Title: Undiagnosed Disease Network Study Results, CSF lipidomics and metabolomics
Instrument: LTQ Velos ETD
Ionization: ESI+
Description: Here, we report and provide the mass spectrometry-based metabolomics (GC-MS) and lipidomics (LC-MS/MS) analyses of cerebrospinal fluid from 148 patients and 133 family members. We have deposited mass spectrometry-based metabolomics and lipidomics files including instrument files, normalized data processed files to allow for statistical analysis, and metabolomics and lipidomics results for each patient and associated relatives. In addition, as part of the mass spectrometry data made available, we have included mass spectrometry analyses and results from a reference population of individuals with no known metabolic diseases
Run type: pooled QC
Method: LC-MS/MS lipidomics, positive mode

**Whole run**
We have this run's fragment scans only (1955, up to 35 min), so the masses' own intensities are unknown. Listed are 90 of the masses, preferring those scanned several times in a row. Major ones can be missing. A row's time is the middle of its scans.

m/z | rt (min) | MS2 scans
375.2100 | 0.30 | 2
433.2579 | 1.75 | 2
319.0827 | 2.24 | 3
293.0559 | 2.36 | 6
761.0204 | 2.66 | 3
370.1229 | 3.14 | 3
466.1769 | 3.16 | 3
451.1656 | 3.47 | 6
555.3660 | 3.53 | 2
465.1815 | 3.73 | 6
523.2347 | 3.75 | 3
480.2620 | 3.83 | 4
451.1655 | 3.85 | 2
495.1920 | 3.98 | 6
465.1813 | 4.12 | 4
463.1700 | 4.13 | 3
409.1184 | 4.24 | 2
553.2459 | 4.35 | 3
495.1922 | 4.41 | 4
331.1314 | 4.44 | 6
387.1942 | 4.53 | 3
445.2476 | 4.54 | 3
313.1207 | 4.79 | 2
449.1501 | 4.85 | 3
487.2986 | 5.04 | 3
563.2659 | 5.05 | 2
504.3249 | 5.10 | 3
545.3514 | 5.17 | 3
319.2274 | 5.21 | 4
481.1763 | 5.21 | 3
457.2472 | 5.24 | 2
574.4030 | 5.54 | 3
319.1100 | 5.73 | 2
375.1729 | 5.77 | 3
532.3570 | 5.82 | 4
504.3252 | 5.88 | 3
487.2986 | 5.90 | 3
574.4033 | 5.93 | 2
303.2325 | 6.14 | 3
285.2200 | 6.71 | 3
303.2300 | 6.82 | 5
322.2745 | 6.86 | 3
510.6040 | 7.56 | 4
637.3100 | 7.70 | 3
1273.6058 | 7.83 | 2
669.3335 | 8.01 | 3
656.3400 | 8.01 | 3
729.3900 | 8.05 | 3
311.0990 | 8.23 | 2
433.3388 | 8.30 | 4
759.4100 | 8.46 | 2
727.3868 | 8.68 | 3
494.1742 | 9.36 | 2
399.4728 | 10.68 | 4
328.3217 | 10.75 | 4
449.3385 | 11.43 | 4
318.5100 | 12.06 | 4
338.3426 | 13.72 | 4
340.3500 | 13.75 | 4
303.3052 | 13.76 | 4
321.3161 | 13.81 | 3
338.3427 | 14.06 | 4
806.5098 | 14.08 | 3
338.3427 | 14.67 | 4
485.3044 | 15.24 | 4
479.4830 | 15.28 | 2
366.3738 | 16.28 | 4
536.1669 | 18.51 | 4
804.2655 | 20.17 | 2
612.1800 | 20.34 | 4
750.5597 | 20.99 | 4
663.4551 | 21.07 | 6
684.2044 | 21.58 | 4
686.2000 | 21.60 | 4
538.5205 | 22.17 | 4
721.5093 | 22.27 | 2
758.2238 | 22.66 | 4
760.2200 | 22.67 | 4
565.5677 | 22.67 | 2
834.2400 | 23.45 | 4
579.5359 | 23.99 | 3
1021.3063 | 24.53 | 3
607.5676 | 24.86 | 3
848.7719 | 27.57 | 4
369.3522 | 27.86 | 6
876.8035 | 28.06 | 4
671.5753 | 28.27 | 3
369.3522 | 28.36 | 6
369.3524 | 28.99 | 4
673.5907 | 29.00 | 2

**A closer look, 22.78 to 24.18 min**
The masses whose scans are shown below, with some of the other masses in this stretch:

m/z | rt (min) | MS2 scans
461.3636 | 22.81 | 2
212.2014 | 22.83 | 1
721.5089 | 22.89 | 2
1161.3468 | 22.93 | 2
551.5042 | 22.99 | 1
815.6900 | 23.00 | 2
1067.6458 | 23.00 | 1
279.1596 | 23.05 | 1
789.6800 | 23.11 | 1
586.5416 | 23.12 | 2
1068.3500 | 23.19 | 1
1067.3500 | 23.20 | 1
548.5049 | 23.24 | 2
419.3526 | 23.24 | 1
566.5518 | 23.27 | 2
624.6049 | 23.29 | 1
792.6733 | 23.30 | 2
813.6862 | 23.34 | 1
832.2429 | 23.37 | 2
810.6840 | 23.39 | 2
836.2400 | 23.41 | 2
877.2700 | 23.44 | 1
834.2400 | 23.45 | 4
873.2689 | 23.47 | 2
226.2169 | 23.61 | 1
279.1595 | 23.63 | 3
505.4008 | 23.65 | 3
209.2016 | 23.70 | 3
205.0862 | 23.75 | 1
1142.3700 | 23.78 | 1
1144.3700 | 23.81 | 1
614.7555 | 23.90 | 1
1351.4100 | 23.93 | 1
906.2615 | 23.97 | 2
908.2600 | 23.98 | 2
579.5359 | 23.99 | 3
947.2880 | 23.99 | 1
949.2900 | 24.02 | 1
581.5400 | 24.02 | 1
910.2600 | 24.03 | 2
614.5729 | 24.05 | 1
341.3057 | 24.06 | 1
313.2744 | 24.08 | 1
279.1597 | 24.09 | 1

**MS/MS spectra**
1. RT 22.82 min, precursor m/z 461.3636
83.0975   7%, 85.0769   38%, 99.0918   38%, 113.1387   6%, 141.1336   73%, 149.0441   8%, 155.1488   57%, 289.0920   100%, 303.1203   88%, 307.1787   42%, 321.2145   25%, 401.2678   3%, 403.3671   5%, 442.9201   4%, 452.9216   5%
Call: Composition C29H49O4+; not identified further. This scan alone may not settle the call. Much of the strong signal is not assigned to this ion.

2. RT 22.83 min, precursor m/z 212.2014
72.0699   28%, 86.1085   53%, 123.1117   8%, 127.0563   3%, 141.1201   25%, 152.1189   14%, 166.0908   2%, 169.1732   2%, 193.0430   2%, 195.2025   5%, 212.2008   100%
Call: Tentative composition C13H26NO+. This scan alone may not settle the call.

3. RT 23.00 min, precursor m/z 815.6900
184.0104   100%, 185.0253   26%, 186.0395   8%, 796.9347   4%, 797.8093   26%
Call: Tentative composition C47H94N2O6P+. The selected precursor is its M+2 isotope peak.

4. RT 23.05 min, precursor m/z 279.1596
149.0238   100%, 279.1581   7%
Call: Tentatively Dibutyl phthalate, CCCCOC(=O)c1ccccc1C(=O)OCCCC or a related isomer (C16H22O4, [M+H]+). Class: Benzene and substituted derivatives.
Annotated peaks:
149.0238 C8H5O3+
279.1581 C16H23O4+ precursor

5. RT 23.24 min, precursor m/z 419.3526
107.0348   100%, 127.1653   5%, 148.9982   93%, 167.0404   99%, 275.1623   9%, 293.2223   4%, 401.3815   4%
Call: Tentative composition C27H47O3+. This scan alone may not settle the call. Much of the strong signal is not assigned to this ion.

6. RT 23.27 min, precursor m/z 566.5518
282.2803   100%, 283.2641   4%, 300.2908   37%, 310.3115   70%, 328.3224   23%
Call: C36H72NO3+; most likely C36H71NO3 as [M+H]+. No structure assigned. Class: Fatty Acyls.
Ranked candidates for C36H71NO3 [M+H]+:
N-hexadecanoyl-N-(2-hydroxyethyl)octadecanamide, CCCCCCCCCCCCCCCCCC(=O)N(CCO)C(=O)CCCCCCCCCCCCCCC: 0.06
CCCCCCCCCCCCCCCCCC(=O)NCCOC(=O)CCCCCCCCCCCCCCC (in silico): 0.03
CCCCCCCCCCCCCCCCCC(=O)OCCNC(=O)CCCCCCCCCCCCCCC (in silico): 0.03
none of these: 0.88
Annotated peaks:
282.2803 C18H36NO+
300.2908 C18H38NO2+
310.3115 C20H40NO+
328.3224 C20H42NO2+

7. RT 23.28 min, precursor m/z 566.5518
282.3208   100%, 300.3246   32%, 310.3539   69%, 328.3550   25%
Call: Composition C36H72NO3+; not identified further. This scan alone may not settle the call. Much of the strong signal is not assigned to this ion.

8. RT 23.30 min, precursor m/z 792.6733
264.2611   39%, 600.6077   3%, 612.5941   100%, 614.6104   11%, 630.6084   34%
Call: Probably HexCer 42:2;O2, C48H91NO8, as [M+H-H2O]+.
Annotated peaks:
612.5941 C38H78NO4+
614.6104 C38H80NO4+

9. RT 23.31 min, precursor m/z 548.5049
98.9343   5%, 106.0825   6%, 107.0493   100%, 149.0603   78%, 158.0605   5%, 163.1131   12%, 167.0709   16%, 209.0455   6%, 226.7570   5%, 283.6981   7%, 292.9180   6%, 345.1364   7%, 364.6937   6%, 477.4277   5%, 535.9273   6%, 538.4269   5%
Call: [M+NH4]+ of C35H62O3; probably Irganox 1076, CCCCCCCCCCCCCCCCCCOC(=O)CCc1cc(C(C)(C)C)c(O)c(C(C)(C)C)c1 or a near isomer. Class: Fatty Acyls.
Annotated peaks:
107.0493 C7H7O+
149.0603 C9H9O2+
163.1131 C11H15O+
167.0709 C9H11O3+

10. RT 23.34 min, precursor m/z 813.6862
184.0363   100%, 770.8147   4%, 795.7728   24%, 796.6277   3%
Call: Tentative composition C47H94N2O6P+. This scan alone may not settle the call.

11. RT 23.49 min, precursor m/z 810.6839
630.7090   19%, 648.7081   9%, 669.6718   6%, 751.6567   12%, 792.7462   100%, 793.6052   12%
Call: Composition C48H92NO8+; not identified further. This scan alone may not settle the call. Much of the strong signal is not assigned to this ion.

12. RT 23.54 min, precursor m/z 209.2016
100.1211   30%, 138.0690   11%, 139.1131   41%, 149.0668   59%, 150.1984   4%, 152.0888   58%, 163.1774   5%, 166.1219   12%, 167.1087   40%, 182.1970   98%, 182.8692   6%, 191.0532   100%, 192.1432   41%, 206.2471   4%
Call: Composition C13H25N2+; not identified further. This scan alone may not settle the call.

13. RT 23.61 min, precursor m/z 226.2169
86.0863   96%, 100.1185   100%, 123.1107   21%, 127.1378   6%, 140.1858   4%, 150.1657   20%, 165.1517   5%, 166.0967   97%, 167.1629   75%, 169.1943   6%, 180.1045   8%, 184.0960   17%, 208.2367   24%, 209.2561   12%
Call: Tentative composition C14H28NO+. This scan alone may not settle the call.

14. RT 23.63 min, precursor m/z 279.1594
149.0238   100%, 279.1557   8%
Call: C16H23O4+; most likely C16H22O4 as [M+H]+. No structure assigned. Class: Benzene and substituted derivatives.
Annotated peaks:
149.0238 C8H5O3+

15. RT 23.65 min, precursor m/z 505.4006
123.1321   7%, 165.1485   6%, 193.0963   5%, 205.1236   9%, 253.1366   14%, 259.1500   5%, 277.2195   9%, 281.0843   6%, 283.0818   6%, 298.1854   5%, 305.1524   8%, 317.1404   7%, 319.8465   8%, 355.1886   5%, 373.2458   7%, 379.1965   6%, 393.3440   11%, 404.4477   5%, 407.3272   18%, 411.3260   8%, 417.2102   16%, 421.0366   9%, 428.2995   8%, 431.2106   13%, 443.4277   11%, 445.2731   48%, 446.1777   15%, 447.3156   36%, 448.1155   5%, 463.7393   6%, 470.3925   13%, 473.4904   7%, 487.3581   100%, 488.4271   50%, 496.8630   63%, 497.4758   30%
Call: Tentative composition C30H53N2O4+. This scan alone may not settle the call.

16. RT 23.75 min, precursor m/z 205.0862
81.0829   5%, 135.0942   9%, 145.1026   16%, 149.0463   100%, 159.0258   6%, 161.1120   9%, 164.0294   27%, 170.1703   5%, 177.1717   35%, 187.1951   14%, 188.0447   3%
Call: Tentative composition C12H13O3+. This scan alone may not settle the call. Much of the strong signal is not assigned to this ion.

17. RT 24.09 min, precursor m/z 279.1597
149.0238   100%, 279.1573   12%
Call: C16H23O4+; most likely C16H22O4 as [M+H]+. No structure assigned. Class: Benzene and substituted derivatives.
Annotated peaks:
149.0238 C8H5O3+
279.1573 C16H23O4+ precursor

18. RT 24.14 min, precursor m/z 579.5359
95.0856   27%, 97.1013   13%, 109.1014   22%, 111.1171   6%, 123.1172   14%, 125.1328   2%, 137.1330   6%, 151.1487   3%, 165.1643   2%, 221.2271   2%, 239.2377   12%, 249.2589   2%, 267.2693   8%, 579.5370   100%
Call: Composition C37H71O4+; not identified further. Class: Glycerolipids.
Annotated peaks:
95.0856 C7H11+
97.1013 C7H13+
109.1014 C8H13+
111.1171 C8H15+
123.1172 C9H15+
125.1328 C9H17+
137.1330 C10H17+
151.1487 C11H19+
165.1643 C12H21+
221.2271 C16H29+
239.2377 C16H31O+
249.2589 C18H33+
267.2693 C18H35O+
579.5370 C37H71O4+ precursor

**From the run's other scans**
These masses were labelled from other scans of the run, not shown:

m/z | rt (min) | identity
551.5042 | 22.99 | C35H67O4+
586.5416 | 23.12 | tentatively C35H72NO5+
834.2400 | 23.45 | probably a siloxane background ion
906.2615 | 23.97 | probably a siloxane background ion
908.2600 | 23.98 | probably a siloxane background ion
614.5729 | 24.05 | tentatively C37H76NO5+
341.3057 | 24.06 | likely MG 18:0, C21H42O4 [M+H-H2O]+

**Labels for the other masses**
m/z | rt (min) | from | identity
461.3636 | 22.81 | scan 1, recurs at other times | probably C29H49O4+ (the spectrum may be mixed) (perhaps background, or a peak's tail)
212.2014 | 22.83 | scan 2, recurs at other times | tentatively C13H26NO+ (perhaps background, or a peak's tail)
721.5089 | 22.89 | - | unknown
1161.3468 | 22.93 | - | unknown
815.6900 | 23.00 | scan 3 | perhaps an isotope peak of C47H94N2O6P+
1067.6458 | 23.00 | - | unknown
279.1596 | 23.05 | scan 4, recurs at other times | tentatively Dibutyl phthalate or an isomer, C16H22O4 [M+H]+, usually a lab contaminant (perhaps background, or a peak's tail)
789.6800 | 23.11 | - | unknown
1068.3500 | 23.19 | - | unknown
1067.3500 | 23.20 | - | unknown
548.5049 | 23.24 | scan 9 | likely Irganox 1076 or an isomer, C35H62O3 [M+NH4]+, usually a lab contaminant
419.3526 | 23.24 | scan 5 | tentatively C27H47O3+ (the spectrum may be mixed)
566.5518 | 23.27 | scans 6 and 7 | probably C36H71NO3 [M+H]+
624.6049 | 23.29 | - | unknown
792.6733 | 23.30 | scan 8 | likely HexCer 42:2;O2, C48H91NO8 [M+H-H2O]+
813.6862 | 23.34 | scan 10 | tentatively C47H94N2O6P+
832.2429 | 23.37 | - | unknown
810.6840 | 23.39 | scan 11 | probably C48H92NO8+ (the spectrum may be mixed)
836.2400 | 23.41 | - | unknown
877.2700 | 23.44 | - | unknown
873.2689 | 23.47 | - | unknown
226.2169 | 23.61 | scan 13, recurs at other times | tentatively C14H28NO+ (perhaps background, or a peak's tail)
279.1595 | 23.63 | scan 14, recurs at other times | probably C16H22O4 [M+H]+ (perhaps background, or a peak's tail)
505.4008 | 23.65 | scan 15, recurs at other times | tentatively C30H53N2O4+ (perhaps background, or a peak's tail)
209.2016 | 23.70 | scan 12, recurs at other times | probably C13H25N2+ (perhaps background, or a peak's tail)
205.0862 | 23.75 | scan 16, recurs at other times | tentatively C12H13O3+ (the spectrum may be mixed) (perhaps background, or a peak's tail)
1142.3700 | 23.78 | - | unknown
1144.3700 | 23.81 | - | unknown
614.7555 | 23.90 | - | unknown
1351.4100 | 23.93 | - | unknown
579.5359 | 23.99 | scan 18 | C37H71O4+
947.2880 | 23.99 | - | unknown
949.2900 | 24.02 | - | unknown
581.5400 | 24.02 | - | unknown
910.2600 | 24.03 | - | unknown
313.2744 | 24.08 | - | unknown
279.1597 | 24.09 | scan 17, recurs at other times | probably C16H22O4 [M+H]+ (perhaps background, or a peak's tail)